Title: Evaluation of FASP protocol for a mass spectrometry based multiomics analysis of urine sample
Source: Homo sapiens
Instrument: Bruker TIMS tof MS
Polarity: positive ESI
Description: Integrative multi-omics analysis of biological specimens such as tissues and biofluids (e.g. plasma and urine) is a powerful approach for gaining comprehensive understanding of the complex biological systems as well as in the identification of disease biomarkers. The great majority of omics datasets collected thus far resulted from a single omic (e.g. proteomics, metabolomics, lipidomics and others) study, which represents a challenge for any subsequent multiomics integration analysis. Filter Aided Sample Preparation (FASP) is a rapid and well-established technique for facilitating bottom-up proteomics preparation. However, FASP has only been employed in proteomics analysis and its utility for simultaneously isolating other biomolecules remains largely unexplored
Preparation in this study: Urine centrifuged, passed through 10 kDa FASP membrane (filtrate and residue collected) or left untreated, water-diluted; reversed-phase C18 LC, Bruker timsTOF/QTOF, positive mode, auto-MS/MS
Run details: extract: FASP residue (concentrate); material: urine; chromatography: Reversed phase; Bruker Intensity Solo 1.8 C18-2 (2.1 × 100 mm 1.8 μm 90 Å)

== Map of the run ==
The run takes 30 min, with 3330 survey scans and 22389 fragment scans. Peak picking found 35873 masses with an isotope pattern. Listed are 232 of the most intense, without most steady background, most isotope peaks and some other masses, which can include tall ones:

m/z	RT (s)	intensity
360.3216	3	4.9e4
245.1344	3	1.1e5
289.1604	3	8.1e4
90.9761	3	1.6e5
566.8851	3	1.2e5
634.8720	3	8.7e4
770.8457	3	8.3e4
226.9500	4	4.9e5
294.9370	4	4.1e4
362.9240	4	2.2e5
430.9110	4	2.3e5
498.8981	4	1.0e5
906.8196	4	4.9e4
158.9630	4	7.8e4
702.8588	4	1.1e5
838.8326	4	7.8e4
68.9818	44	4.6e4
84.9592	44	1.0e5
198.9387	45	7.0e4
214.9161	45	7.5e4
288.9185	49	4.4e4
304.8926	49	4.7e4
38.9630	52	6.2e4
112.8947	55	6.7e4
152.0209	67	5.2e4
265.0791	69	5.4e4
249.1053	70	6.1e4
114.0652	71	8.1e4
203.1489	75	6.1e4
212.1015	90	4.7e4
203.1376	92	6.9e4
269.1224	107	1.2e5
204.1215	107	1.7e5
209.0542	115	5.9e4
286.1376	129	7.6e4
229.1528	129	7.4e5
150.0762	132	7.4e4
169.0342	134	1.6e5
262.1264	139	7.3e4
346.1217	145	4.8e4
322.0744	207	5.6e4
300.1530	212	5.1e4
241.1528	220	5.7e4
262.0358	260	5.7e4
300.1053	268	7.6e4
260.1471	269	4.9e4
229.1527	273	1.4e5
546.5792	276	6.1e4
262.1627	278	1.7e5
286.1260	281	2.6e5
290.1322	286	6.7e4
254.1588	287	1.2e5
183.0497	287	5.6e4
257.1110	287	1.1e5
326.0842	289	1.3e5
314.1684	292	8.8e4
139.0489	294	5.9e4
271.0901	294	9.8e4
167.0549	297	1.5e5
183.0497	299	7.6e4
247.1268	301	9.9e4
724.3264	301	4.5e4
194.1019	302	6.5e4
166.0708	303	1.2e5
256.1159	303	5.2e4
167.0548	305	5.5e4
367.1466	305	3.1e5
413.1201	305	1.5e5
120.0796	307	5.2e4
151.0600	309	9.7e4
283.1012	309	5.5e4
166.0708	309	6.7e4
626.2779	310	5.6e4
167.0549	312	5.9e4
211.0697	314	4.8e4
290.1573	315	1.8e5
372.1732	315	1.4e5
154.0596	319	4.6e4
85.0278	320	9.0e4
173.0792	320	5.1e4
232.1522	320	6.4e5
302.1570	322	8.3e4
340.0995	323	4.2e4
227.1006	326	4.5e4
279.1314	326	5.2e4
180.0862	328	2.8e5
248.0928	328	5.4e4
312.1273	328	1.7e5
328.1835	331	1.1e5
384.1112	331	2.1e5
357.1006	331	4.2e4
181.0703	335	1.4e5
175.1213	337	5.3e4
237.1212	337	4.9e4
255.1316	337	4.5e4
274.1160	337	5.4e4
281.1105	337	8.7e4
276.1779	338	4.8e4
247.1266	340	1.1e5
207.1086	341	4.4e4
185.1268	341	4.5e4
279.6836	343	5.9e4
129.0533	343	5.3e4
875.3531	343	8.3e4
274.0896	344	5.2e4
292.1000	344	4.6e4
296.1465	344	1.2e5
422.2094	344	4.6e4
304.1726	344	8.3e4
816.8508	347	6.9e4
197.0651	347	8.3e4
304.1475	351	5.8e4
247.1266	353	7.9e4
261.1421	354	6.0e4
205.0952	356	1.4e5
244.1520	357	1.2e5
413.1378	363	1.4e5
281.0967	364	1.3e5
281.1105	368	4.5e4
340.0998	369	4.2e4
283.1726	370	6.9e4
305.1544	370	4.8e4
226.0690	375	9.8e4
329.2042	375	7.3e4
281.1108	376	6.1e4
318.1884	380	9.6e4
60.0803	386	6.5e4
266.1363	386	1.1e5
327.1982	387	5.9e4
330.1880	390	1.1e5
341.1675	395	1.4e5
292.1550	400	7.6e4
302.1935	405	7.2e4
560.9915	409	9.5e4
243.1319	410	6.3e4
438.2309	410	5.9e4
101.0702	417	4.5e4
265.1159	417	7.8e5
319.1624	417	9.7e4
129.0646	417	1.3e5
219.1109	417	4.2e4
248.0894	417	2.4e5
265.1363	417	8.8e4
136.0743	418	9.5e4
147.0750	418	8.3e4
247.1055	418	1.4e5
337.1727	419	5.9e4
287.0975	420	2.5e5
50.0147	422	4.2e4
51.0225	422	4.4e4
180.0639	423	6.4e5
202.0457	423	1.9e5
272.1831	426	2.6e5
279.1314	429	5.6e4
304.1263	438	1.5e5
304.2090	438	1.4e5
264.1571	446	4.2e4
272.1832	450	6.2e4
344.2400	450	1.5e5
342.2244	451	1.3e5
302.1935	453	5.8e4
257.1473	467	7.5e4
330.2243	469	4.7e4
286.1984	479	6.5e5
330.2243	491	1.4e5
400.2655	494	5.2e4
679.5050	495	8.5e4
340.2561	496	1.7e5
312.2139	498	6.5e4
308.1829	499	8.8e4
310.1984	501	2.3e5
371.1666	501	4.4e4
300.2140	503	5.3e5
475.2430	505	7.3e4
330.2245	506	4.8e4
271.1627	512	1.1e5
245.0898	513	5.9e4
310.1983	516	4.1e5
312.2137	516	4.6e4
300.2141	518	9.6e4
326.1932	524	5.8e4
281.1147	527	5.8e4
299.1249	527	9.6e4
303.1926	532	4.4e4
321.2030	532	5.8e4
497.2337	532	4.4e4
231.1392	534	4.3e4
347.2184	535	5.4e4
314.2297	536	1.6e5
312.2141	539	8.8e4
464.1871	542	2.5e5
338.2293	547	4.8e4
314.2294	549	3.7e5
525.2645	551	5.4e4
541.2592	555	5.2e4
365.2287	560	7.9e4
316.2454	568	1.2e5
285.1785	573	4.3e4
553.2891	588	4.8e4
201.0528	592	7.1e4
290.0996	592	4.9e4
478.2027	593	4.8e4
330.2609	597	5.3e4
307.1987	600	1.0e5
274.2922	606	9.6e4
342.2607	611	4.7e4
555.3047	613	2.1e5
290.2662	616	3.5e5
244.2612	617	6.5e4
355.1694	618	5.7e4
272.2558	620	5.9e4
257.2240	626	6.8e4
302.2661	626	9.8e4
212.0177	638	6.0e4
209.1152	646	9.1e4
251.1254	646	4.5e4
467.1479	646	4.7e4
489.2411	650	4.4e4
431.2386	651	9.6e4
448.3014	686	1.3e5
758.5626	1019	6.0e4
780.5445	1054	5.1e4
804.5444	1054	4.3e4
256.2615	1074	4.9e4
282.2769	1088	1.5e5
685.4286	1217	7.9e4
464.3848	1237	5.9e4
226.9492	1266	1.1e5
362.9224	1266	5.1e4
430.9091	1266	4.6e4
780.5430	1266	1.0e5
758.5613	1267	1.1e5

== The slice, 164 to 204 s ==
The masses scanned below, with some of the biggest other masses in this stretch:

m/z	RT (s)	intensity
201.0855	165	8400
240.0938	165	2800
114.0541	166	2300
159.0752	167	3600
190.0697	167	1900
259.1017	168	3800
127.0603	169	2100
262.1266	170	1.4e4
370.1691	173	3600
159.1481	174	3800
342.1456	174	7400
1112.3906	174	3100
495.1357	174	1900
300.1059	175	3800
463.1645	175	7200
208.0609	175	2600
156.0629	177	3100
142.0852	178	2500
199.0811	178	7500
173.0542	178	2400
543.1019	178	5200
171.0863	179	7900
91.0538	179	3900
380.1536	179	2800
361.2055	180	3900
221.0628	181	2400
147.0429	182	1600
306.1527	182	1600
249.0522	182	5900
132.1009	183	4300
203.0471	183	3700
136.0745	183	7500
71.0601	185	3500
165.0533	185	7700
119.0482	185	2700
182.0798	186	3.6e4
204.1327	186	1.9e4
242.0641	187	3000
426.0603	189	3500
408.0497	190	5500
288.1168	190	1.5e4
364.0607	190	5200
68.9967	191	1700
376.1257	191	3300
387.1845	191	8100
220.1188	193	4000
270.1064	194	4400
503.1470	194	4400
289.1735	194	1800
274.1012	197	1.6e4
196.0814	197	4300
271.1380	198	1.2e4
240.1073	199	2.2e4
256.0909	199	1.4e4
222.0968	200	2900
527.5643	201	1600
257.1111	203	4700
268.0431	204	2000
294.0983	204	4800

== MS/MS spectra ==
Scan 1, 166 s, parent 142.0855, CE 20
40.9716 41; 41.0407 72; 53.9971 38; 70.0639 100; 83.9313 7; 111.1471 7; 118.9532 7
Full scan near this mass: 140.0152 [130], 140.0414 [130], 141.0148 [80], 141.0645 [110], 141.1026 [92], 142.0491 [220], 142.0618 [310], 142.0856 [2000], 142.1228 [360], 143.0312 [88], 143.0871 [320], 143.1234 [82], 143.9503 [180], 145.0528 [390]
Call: Tentative composition C7H12NO2+. This scan alone may not settle the call. (p = 0.71).
Peak formulas, by exact mass:
53.9971 C2NO+
70.0639 C4H8N+

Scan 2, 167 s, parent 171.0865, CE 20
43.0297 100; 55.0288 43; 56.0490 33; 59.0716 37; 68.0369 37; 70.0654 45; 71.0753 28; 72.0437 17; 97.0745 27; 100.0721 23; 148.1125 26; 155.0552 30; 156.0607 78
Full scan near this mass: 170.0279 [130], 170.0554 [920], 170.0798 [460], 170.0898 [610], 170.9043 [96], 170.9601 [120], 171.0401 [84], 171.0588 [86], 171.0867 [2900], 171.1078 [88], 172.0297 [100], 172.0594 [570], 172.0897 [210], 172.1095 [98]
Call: Tentative composition C6H11N4O2+. This scan alone may not settle the call. (p = 0.89).
Peak formulas, by exact mass:
55.0288 C2H3N2+
56.0490 C3H6N+
70.0654 C4H8N+
72.0437 C3H6NO+
97.0745 C5H9N2+
155.0552 C5H7N4O2+

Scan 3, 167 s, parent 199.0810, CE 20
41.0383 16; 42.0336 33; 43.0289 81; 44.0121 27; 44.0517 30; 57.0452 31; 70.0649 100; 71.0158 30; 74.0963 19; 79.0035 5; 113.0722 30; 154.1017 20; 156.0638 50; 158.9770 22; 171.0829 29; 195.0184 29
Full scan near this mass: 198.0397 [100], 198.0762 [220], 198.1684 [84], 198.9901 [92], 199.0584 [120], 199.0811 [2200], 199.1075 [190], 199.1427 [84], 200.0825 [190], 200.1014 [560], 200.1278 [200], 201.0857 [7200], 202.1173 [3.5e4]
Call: Tentative composition C7H11N4O3+. (p = 0.70).
Peak formulas, by exact mass:
41.0383 C3H5+
42.0336 C2H4N+
44.0121 CH2NO+
57.0452 C2H5N2+
70.0649 C4H8N+

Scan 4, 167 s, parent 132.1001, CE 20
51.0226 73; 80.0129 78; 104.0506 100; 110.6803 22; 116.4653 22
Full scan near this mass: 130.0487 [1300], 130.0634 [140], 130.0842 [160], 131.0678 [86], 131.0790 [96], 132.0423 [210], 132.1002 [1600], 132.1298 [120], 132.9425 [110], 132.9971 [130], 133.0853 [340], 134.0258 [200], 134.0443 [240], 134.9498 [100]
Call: Tentative composition C6H14NO2+. This scan alone may not settle the call. Much of the strong signal is not assigned to this ion.

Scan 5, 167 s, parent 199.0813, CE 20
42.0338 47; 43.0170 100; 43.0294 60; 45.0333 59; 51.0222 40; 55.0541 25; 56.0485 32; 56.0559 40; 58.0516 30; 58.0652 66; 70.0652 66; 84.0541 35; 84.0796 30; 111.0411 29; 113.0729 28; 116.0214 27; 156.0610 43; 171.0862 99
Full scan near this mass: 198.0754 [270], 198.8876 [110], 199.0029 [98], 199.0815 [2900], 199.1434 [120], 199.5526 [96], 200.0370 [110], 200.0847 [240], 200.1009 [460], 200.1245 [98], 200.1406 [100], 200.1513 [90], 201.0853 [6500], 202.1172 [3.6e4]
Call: Tentative composition C7H11N4O3+. This scan alone may not settle the call. (p = 0.74).
Peak formulas, by exact mass:
42.0338 C2H4N+
43.0170 C2H3O+
45.0333 C2H5O+
51.0222 C4H3+
55.0541 C4H7+
56.0485 C3H6N+
58.0652 C3H8N+
70.0652 C4H8N+
84.0541 C3H6N3+
84.0796 C5H10N+
111.0411 C4H5N3O+•
171.0862 C6H11N4O2+

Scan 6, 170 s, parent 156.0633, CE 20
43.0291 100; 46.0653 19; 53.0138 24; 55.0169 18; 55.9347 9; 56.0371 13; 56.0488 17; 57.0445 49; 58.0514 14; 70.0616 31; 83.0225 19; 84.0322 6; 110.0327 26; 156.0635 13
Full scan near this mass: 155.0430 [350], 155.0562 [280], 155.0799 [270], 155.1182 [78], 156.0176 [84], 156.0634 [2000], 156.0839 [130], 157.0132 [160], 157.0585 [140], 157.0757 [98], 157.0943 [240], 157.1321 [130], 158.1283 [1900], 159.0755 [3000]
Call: Small ions: 56.0488 C3H6N+, 55.0169 C3H3O+, 46.0653 C2H8N+. Formula: undetermined. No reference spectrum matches.

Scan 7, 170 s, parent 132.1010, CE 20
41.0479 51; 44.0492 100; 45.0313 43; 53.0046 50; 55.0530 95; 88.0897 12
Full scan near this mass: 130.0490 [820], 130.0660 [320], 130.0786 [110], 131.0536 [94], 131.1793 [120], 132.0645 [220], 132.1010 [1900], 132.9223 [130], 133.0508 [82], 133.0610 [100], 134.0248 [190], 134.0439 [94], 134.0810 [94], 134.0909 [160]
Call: Tentative composition C6H14NO2+. (p = 0.59).
Peak formulas, by exact mass:
44.0492 C2H6N+
55.0530 C4H7+

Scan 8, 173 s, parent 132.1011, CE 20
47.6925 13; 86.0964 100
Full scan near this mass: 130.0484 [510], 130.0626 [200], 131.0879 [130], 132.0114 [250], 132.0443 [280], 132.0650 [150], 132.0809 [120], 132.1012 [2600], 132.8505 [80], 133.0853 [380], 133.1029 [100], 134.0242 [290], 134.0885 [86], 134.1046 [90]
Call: Ion C6H14NO2+, likely [M+H]+ of C6H13NO2; structure open. This scan alone may not settle the call. (p = 0.73).
Candidates for C6H13NO2 [M+H]+, with the chance of each:
Leucine, CC(C)CC(N)C(=O)O (0.26)
Isoleucine, CCC(C)C(N)C(=O)O (0.04)
none of these (0.70)
Peak formulas, by exact mass:
86.0964 C5H12N+

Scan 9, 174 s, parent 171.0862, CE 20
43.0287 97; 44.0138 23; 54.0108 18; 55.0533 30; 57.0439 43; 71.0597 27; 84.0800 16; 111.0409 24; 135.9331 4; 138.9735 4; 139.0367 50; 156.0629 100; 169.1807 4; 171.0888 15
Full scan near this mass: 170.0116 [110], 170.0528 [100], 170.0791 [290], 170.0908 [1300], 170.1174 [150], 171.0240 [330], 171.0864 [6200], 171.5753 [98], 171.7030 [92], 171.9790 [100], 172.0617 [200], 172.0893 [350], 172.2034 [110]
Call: Comes out with scan 5, which has this ion among its fragments, so it may be a piece formed before the scan. From this scan alone: Composition C6H11N4O2+; not identified further. (p = 0.99).
Peak formulas, by exact mass:
55.0533 C4H7+
57.0439 C2H5N2+
71.0597 C3H7N2+
84.0800 C5H10N+
139.0367 C5H5N3O2+•
156.0629 C5H8N4O2+•

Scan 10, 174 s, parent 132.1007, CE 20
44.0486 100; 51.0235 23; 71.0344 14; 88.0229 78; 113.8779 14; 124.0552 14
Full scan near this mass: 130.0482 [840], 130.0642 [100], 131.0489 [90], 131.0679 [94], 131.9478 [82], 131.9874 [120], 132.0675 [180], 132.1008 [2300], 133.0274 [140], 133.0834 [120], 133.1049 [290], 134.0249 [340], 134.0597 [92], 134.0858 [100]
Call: Composition C6H14NO2+; not identified further. (p = 1.00).
Candidates for C6H13NO2 [M+H]+, with the chance of each:
Leucine, CC(C)CC(N)C(=O)O (0.07)
Isoleucine, CCC(C)C(N)C(=O)O (0.03)
Aminocaproic acid, NCCCCCC(=O)O (0.03)
none of these (0.87)
Peak formulas, by exact mass:
44.0486 C2H6N+
51.0235 C4H3+

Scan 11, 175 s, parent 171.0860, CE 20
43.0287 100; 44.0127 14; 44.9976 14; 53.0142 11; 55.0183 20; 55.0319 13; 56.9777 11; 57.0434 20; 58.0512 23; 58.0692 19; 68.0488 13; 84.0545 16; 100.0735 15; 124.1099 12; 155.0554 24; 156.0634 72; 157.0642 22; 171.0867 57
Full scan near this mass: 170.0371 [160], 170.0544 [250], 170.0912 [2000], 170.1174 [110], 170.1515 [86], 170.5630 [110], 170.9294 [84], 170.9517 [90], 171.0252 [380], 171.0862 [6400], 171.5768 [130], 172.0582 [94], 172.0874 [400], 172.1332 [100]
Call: Elutes with scan 5, whose fragments include this mass, so it may be a piece broken off in the ion source. From this scan alone: Composition C6H11N4O2+; not identified further. (p = 0.98).
Peak formulas, by exact mass:
44.0127 CH2NO+
44.9976 CHO2+
55.0183 C3H3O+
57.0434 C2H5N2+
68.0488 C4H6N+
84.0545 C3H6N3+
155.0554 C5H7N4O2+
156.0634 C5H8N4O2+•
171.0867 C6H11N4O2+ (precursor)

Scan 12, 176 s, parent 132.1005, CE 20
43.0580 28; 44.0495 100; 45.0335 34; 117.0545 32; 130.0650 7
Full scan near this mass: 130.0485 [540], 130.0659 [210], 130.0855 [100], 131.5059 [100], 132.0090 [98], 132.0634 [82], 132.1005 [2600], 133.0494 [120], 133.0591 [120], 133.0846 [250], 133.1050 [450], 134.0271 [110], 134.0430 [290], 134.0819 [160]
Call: Ion C6H14NO2+, likely [M+H]+ of C6H13NO2; structure open. (p = 0.94).
Peak formulas, by exact mass:
44.0495 C2H6N+
45.0335 C2H5O+

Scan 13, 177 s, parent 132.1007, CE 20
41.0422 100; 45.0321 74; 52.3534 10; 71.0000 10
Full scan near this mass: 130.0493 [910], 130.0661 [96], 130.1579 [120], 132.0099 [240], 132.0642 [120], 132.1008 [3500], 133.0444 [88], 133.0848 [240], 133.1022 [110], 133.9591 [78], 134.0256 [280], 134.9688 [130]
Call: Tentative composition C6H14NO2+. Much of the strong signal is not assigned to this ion.

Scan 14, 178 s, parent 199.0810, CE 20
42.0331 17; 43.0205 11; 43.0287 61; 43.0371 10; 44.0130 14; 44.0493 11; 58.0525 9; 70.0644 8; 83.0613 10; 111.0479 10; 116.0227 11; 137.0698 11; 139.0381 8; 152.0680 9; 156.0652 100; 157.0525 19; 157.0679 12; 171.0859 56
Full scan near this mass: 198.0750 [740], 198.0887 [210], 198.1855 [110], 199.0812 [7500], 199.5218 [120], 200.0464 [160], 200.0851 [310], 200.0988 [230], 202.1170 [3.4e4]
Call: Tentative composition C7H11N4O3+.

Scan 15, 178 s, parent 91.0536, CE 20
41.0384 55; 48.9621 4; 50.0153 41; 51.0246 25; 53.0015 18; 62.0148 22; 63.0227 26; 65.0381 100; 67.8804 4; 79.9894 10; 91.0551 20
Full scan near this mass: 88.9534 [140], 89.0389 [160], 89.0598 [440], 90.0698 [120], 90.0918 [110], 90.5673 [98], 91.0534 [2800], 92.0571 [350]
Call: Composition C7H7+; not identified further. (p = 0.99).
Peak formulas, by exact mass:
41.0384 C3H5+
50.0153 C4H2+•
63.0227 C5H3+
65.0381 C5H5+

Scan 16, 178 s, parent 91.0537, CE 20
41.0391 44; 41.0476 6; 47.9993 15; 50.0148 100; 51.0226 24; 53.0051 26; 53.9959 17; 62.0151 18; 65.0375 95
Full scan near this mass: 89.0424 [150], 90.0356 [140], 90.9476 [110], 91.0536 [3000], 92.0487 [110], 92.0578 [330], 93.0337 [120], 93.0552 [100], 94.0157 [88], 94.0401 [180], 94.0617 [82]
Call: Composition C7H7+; not identified further. This scan alone may not settle the call. (p = 0.94).
Peak formulas, by exact mass:
41.0391 C3H5+
47.9993 C4+•
50.0148 C4H2+•
51.0226 C4H3+
65.0375 C5H5+

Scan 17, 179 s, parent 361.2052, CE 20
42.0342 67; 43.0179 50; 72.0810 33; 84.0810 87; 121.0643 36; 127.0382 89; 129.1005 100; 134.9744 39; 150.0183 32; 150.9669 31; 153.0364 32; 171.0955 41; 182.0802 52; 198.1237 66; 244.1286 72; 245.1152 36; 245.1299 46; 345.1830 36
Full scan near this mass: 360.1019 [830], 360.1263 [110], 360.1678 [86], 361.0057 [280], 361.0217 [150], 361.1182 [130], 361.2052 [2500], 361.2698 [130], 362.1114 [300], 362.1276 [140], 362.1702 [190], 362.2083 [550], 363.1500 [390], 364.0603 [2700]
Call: Small ions: 127.0382 C6H7O3+, 121.0643 C8H9O+, 43.0179 C2H3O+. Formula: undetermined. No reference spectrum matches.

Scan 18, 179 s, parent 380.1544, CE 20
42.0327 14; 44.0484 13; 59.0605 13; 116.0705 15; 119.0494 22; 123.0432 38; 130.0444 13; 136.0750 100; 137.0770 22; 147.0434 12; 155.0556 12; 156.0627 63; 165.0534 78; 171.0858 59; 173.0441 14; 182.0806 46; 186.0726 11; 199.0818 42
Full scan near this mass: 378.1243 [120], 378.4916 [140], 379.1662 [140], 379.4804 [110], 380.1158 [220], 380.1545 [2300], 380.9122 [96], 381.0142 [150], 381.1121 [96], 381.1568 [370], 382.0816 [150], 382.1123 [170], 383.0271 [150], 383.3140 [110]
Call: Small ions: 171.0858 C6H11N4O2+, 136.0750 C8H10NO+, 123.0432 C7H7O2+. Formula: undetermined. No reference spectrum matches.

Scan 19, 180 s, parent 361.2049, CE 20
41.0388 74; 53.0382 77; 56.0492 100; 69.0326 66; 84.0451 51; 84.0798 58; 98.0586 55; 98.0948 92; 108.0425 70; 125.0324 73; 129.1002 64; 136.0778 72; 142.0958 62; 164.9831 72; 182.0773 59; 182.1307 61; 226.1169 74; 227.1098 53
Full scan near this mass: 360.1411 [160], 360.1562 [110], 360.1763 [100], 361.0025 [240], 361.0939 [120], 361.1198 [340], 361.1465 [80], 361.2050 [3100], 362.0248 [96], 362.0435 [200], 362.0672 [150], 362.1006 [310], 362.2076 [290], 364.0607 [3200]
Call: Small ions: 84.0798 C5H10N+, 69.0326 C4H5O+, 56.0492 C3H6N+, 53.0382 C4H5+, 41.0388 C3H5+. Formula: undetermined. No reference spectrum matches.

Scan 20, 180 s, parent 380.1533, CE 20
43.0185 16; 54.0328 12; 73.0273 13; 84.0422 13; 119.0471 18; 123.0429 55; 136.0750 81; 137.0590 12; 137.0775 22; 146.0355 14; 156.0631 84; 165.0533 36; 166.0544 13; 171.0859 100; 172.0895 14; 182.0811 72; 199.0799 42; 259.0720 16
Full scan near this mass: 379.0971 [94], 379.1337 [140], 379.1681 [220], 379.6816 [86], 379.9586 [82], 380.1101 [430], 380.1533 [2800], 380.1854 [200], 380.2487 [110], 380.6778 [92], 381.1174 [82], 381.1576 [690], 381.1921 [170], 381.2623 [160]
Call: Small ions: 171.0859 C6H11N4O2+, 137.0590 C8H9O2+, 136.0750 C8H10NO+, 123.0429 C7H7O2+, 73.0273 C3H5O2+. Formula: undetermined. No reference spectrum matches.

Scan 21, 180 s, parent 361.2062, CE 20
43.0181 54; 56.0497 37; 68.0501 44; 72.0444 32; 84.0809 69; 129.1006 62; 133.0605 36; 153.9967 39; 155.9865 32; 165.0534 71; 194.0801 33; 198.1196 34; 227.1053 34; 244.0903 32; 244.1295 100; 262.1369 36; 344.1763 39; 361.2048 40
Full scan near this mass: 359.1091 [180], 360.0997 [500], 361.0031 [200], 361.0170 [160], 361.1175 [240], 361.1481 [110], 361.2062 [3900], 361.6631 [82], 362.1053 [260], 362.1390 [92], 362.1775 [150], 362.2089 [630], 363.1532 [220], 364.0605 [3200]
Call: Small ions: 72.0444 C3H6NO+, 43.0181 C2H3O+. Formula: undetermined. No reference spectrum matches.

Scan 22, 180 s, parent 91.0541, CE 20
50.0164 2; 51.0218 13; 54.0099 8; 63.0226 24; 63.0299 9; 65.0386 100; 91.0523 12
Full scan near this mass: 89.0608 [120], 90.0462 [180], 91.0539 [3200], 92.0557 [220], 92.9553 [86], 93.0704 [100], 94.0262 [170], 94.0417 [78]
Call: Precursor loses C2H4 to 63.0226. Small ions: 65.0386 C5H5+, 63.0226 C5H3+. Formula: undetermined. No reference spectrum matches.

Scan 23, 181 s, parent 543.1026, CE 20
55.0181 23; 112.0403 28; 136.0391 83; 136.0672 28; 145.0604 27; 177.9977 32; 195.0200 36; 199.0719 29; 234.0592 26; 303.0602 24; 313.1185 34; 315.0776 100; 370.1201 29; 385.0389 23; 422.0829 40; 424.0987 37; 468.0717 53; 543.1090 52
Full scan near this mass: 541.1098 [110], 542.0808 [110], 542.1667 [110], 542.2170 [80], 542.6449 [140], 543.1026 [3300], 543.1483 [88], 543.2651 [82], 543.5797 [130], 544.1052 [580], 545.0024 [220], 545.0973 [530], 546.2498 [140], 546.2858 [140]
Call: Precursor loses C2H5NO2 to 468.0717. Formula: undetermined. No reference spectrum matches.

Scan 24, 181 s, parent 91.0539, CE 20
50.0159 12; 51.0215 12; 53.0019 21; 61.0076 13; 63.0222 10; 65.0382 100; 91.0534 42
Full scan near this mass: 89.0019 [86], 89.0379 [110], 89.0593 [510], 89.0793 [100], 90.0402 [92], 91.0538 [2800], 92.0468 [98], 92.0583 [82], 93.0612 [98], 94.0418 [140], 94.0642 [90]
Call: Small ions: 65.0382 C5H5+, 63.0222 C5H3+. Formula: undetermined. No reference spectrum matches.

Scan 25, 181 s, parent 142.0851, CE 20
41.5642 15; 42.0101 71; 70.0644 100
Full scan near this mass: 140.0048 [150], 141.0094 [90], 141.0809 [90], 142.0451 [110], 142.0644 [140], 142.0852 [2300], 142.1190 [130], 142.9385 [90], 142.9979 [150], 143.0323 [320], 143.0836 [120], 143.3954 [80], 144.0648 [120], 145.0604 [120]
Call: Composition C7H12NO2+; not identified further. Possibly formed in the source. (p = 0.94).
Peak formulas, by exact mass:
70.0644 C4H8N+

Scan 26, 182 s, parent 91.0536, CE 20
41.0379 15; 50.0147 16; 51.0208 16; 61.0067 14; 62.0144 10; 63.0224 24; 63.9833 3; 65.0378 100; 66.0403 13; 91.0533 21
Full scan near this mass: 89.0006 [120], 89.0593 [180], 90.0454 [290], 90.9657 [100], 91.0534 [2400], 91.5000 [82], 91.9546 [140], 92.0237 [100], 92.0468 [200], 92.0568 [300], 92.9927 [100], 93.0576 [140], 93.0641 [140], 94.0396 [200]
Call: Composition C7H7+; not identified further. (p = 0.99).
Peak formulas, by exact mass:
41.0379 C3H5+
50.0147 C4H2+•
63.0224 C5H3+
65.0378 C5H5+
91.0533 C7H7+ (precursor)

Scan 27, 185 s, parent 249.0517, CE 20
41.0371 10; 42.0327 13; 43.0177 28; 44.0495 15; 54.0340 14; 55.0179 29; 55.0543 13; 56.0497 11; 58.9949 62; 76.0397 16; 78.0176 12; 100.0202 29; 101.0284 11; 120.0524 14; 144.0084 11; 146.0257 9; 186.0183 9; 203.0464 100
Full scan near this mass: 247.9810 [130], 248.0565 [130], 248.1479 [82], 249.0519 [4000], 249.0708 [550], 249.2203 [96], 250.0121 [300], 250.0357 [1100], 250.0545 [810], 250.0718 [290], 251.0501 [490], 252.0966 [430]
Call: Tentative composition C8H13N2O5S+. (p = 0.80).
Peak formulas, by exact mass:
42.0327 C2H4N+
43.0177 C2H3O+
44.0495 C2H6N+
54.0340 C3H4N+
55.0179 C3H3O+
55.0543 C4H7+
56.0497 C3H6N+
58.9949 C2H3S+
76.0397 C2H6NO2+
78.0176 CH4NO3+
100.0202 C4H6NS+
146.0257 C5H8NO2S+
203.0464 C7H11N2O3S+

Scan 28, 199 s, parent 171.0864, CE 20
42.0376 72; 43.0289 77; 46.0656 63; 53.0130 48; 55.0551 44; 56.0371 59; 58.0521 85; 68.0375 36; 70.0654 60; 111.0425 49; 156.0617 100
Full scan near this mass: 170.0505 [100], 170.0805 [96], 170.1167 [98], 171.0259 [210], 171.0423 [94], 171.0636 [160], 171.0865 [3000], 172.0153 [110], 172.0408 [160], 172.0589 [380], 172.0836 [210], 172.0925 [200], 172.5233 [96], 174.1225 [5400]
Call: This mass peaks at the same time as that of scan 5, whose fragments include this mass, so it may be a piece formed before the scan. Without that clue: Composition C6H11N4O2+; not identified further. This scan alone may not settle the call. (p = 0.97).
Peak formulas, by exact mass:
46.0656 C2H8N+
53.0130 C2HN2+
70.0654 C4H8N+

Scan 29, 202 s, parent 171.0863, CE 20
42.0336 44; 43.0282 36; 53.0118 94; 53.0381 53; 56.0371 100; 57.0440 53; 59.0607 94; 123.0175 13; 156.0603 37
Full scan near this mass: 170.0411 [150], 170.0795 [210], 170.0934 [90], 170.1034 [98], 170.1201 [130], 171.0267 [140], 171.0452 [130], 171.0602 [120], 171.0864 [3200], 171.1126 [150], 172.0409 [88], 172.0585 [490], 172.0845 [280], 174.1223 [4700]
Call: This mass peaks at the same time as that of scan 5, whose fragments include this mass, so it may be a piece formed before the scan. Without that clue: Composition C6H11N4O2+; not identified further. (p = 0.98). Likely class: Diazines.
Peak formulas, by exact mass:
42.0336 C2H4N+
53.0381 C4H5+
57.0440 C2H5N2+
59.0607 C2H7N2+

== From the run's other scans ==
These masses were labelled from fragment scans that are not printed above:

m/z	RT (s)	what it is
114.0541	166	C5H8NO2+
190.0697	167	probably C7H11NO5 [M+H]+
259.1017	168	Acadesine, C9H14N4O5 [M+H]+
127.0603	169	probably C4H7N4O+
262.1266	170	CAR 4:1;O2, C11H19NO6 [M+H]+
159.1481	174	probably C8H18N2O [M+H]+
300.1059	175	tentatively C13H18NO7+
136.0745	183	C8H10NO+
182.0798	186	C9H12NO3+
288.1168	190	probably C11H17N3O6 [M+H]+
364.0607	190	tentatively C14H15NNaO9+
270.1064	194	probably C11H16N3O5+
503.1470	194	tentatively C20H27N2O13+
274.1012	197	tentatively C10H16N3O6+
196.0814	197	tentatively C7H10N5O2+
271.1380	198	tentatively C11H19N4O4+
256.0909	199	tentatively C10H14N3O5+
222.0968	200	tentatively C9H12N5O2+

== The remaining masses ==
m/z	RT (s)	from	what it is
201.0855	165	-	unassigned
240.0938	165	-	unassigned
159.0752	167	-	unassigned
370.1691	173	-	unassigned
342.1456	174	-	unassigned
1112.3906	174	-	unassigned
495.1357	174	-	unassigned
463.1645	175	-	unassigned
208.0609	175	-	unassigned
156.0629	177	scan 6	unassigned
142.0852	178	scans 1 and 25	tentatively C7H12NO2+
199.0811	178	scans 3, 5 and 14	tentatively C7H11N4O3+
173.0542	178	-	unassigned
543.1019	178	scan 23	unassigned
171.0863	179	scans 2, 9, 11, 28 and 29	tentatively C6H11N4O2+
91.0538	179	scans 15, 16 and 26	C7H7+
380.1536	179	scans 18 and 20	unassigned
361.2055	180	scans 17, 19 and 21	unassigned
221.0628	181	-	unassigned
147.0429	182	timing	probably [M+H-H2O]+ of the molecule that gives 182.0798 (C9H8O3)
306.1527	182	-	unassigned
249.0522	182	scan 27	tentatively C8H13N2O5S+
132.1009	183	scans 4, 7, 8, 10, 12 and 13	probably C6H13NO2 [M+H]+
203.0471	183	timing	probably an in-source fragment of the molecule that gives 249.0522 (tentatively C8H13N2O5S+)
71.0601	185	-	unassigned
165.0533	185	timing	probably [M+H]+ of the molecule that gives 182.0798 (C9H8O3)
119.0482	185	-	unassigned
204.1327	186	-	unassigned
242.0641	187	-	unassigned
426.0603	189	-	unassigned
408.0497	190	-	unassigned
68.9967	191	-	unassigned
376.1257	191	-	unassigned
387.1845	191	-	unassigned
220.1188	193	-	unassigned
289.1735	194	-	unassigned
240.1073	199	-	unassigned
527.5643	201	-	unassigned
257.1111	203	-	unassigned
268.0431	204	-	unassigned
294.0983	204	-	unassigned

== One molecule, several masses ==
- At 186 s, 3 masses probably come from one molecule, C9H8O3: 182.0798 [M+NH4]+, 165.0533 [M+H]+ and 147.0429 [M+H-H2O]+.